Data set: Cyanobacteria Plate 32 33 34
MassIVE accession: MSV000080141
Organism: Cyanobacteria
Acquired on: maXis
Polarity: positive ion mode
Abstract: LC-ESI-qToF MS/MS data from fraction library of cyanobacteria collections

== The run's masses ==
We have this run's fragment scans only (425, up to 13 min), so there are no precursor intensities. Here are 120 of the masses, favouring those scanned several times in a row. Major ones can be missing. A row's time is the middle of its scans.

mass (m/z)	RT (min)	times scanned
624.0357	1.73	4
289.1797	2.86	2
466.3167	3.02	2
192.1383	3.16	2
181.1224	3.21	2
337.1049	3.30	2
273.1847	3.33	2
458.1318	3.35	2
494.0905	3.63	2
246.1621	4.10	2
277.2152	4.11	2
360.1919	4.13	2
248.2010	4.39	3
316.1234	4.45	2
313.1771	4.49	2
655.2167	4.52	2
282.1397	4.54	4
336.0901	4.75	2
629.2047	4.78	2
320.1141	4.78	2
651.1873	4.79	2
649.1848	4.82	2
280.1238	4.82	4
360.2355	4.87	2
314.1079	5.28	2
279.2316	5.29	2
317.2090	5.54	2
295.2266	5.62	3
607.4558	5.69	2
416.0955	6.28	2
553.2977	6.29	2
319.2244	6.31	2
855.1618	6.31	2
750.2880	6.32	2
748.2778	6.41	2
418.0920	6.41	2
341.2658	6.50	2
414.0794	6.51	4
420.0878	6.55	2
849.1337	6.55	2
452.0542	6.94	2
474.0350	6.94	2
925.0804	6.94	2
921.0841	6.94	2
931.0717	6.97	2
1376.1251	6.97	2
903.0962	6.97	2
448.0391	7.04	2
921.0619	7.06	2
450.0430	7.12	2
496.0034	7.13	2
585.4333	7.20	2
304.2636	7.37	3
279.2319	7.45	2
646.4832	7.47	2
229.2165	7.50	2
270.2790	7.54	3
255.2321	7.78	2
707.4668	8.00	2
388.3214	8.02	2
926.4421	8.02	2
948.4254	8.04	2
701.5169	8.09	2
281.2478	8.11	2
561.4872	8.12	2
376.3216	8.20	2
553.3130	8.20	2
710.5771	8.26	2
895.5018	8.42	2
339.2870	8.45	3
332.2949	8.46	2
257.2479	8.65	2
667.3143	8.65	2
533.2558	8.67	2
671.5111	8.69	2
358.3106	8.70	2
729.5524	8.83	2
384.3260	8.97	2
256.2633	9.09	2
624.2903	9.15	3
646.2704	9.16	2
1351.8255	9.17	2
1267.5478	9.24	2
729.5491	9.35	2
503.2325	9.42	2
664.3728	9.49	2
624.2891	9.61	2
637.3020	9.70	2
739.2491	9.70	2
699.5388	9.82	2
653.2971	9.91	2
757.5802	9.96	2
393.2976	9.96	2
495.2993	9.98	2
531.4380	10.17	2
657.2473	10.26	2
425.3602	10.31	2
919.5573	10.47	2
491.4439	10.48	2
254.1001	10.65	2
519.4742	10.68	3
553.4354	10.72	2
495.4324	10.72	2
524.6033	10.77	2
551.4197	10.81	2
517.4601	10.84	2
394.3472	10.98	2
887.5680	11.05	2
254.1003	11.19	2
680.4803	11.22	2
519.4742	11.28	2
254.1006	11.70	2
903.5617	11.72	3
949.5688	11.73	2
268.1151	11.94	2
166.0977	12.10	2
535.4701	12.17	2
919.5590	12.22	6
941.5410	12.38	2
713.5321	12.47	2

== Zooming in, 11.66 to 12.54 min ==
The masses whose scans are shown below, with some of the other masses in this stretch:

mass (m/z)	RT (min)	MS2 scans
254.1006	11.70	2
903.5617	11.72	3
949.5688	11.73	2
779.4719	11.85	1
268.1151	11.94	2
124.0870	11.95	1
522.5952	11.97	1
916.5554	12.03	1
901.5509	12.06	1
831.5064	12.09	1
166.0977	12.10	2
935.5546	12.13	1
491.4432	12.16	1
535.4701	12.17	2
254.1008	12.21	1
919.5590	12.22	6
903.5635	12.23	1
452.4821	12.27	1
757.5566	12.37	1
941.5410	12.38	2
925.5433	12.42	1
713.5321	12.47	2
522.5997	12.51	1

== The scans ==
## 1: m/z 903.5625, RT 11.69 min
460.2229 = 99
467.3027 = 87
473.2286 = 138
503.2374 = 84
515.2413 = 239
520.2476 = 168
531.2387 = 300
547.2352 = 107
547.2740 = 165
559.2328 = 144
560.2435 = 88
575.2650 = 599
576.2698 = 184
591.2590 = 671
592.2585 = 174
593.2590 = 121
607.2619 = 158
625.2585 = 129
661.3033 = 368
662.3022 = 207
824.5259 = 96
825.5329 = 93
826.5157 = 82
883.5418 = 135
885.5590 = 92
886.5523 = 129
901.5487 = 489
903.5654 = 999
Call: Best ion formula, uncertain: C55H75N4O7+. A better scan would help confirm this. (p = 0.76).
Peaks: 903.5654 = C55H75N4O7+ (precursor); 826.5157 = C53H68N3O5+ (loss of C2H7NO2); 825.5329 = C53H69N4O4+ (loss of C2H6O3); 662.3022 = C40H42N2O7+•; 661.3033 = C39H41N4O6+; 592.2585 = C36H36N2O6+•; 591.2590 = C35H35N4O5+; 575.2650 = C35H35N4O4+; 560.2435 = C36H34NO5+; 559.2328 = C34H31N4O4+; 547.2740 = C34H35N4O3+; 547.2352 = C33H31N4O4+; 460.2229 = C27H30N3O4+

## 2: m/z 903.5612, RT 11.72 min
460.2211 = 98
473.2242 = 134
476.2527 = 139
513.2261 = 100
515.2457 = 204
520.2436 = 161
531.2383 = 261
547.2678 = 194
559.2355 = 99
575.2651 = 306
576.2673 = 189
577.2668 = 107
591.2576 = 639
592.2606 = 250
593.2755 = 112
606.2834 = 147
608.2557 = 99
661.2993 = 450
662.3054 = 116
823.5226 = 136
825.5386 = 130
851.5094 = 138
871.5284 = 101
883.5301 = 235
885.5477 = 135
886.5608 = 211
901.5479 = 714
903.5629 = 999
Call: Best ion formula, uncertain: C55H75N4O7+. A better scan would help confirm this. (p = 0.76).
Peaks: 903.5629 = C55H75N4O7+ (precursor); 886.5608 = C55H74N4O6+•; 885.5477 = C55H73N4O6+ (loss of H2O); 851.5094 = C54H67N4O5+; 825.5386 = C51H73N2O7+ (loss of C4H2N2); 823.5226 = C51H71N2O7+ (loss of C4H4N2); 661.2993 = C39H41N4O6+; 608.2557 = C36H36N2O7+•; 606.2834 = C38H40NO6+; 593.2755 = C35H37N4O5+; 591.2576 = C35H35N4O5+; 576.2673 = C32H38N3O7+; 575.2651 = C35H35N4O4+; 559.2355 = C34H31N4O4+; 520.2436 = C29H34N3O6+; 476.2527 = C28H34N3O4+; 460.2211 = C27H30N3O4+

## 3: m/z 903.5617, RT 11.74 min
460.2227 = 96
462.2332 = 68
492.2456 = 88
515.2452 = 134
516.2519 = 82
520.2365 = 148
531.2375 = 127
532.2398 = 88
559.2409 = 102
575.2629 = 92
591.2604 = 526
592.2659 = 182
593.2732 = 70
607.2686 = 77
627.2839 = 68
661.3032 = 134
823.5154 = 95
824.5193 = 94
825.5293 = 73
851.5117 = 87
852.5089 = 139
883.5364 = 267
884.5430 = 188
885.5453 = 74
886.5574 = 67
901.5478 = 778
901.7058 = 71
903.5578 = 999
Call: Best ion formula, uncertain: C55H75N4O7+. A better scan would help confirm this. (p = 0.76).
Peaks: 903.5578 = C55H75N4O7+ (precursor); 884.5430 = C55H72N4O6+•; 852.5089 = C55H68N2O6+•; 851.5117 = C54H67N4O5+; 825.5293 = C53H69N4O4+ (loss of C2H6O3); 823.5154 = C53H67N4O4+; 661.3032 = C39H41N4O6+; 627.2839 = C35H39N4O7+; 607.2686 = C38H39O7+; 593.2732 = C35H37N4O5+; 591.2604 = C35H35N4O5+; 559.2409 = C32H35N2O7+; 492.2456 = C35H30N3+; 460.2227 = C27H30N3O4+

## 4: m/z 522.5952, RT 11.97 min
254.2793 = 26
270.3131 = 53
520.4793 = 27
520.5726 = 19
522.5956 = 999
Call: The ion is C36H76N+. A better scan would help confirm this.

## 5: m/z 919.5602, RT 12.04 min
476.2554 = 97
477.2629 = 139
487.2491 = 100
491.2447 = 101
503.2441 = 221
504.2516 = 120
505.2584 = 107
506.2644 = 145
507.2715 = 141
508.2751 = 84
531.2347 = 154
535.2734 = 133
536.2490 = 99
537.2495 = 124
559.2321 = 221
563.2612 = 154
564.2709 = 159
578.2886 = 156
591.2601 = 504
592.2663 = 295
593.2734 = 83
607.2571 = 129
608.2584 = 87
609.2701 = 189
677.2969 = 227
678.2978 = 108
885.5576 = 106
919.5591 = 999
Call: Best ion formula, uncertain: C55H75N4O8+. (p = 0.53). Class: Tetrapyrroles and derivatives.
Peaks: 919.5591 = C55H75N4O8+ (precursor); 677.2969 = C39H41N4O7+; 609.2701 = C35H37N4O6+; 607.2571 = C35H35N4O6+; 591.2601 = C35H35N4O5+; 563.2612 = C33H39O8+; 536.2490 = C30H36N2O7+•; 531.2347 = C32H35O7+; 508.2751 = C36H34N3+; 506.2644 = C29H36N3O5+

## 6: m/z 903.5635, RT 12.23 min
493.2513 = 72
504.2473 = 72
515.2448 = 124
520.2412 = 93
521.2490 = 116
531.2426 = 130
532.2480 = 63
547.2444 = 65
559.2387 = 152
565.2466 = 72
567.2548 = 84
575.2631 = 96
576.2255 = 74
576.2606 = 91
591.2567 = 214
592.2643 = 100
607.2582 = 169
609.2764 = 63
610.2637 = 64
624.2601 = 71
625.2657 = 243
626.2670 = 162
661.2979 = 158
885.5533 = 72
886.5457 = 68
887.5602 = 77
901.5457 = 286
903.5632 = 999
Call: Best ion formula, uncertain: C55H75N4O7+. A better scan would help confirm this. (p = 0.76).
Possible structures for C55H74N4O7 [M+H]+ (probability): C=Cc1c(C)c2cc3nc(c4c5nc(cc6[nH]c(cc1[nH]2)c(C)c6CC)C(C)=C5C(=O)OC4(O)C(=O)OC)C(CCC(=O)OCC=C(C)CCCC(C)CCCC(C)CCCC(C)C)C3C (16%); other (84%)
Peaks: 903.5632 = C55H75N4O7+ (precursor); 885.5533 = C55H73N4O6+ (loss of H2O); 661.2979 = C39H41N4O6+; 625.2657 = C35H37N4O7+; 624.2601 = C35H36N4O7+•; 610.2637 = C36H38N2O7+•; 609.2764 = C37H39NO7+•; 607.2582 = C35H35N4O6+; 592.2643 = C35H36N4O5+•; 591.2567 = C35H35N4O5+; 576.2255 = C35H32N2O6+•; 575.2631 = C35H35N4O4+; 565.2466 = C33H33N4O5+; 559.2387 = C36H33NO5+•; 531.2426 = C33H31N4O3+; 521.2490 = C29H35N3O6+•; 520.2412 = C29H34N3O6+; 504.2473 = C29H34N3O5+

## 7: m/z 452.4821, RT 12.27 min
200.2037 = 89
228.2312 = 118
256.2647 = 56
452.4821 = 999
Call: Best ion formula, uncertain: C30H62NO+. A better scan would help confirm this. (p = 0.78).
Possible structures for C30H61NO [M+H]+ (probability): N-tetradecylhexadecanamide, CCCCCCCCCCCCCCCC(=O)NCCCCCCCCCCCCCC (21%); N-hexadecyltetradecanamide, CCCCCCCCCCCCCCCCNC(=O)CCCCCCCCCCCCC (16%); other (63%)
Peaks: 452.4821 = C30H62NO+ (precursor); 256.2647 = C16H34NO+; 228.2312 = C14H30NO+

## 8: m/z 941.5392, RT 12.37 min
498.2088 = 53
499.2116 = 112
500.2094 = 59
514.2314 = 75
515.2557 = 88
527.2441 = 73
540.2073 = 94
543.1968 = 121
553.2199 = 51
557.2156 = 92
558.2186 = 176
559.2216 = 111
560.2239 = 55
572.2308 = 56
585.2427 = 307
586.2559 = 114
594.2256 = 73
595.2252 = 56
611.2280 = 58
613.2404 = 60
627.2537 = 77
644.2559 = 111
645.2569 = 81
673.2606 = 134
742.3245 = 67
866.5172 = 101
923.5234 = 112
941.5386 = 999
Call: Losses from the precursor: H2O to 923.5234.

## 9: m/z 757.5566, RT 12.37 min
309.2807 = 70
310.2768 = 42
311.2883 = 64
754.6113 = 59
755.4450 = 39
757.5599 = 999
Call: Best ion formula, uncertain: C44H78NaO8+. This ion alone may not settle the call.

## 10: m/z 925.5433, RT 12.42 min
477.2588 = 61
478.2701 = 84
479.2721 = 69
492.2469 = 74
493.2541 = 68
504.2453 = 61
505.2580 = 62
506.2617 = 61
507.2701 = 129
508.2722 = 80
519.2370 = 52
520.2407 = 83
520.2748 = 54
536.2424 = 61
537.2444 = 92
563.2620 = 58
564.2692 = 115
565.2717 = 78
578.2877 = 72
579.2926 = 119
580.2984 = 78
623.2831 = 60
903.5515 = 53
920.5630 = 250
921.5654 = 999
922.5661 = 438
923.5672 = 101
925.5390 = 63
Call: Best ion formula, uncertain: C55H74N4NaO7+. A better scan would help confirm this. Some main peaks are unassigned, so the spectrum may be mixed.

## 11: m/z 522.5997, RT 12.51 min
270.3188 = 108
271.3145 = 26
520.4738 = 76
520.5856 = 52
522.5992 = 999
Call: Best ion formula, uncertain: C36H76N+.

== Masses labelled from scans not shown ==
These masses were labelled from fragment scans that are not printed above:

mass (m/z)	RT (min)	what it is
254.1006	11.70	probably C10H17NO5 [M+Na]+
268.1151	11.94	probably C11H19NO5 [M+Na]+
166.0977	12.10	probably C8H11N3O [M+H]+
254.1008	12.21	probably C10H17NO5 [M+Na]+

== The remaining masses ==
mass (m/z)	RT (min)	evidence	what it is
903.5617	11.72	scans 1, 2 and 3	tentatively C55H75N4O7+
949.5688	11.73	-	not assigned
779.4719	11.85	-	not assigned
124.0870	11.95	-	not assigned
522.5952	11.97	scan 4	probably C36H76N+
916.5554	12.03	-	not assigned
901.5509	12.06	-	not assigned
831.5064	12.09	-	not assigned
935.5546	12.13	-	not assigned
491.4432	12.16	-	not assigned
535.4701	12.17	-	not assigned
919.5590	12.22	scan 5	tentatively C55H75N4O8+
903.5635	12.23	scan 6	tentatively C55H75N4O7+
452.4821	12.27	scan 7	tentatively C30H62NO+
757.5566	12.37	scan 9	tentatively C44H78NaO8+
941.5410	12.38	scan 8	not assigned
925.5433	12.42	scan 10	tentatively C55H74N4NaO7+ (the spectrum may be mixed)
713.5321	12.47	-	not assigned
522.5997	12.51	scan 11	tentatively C36H76N+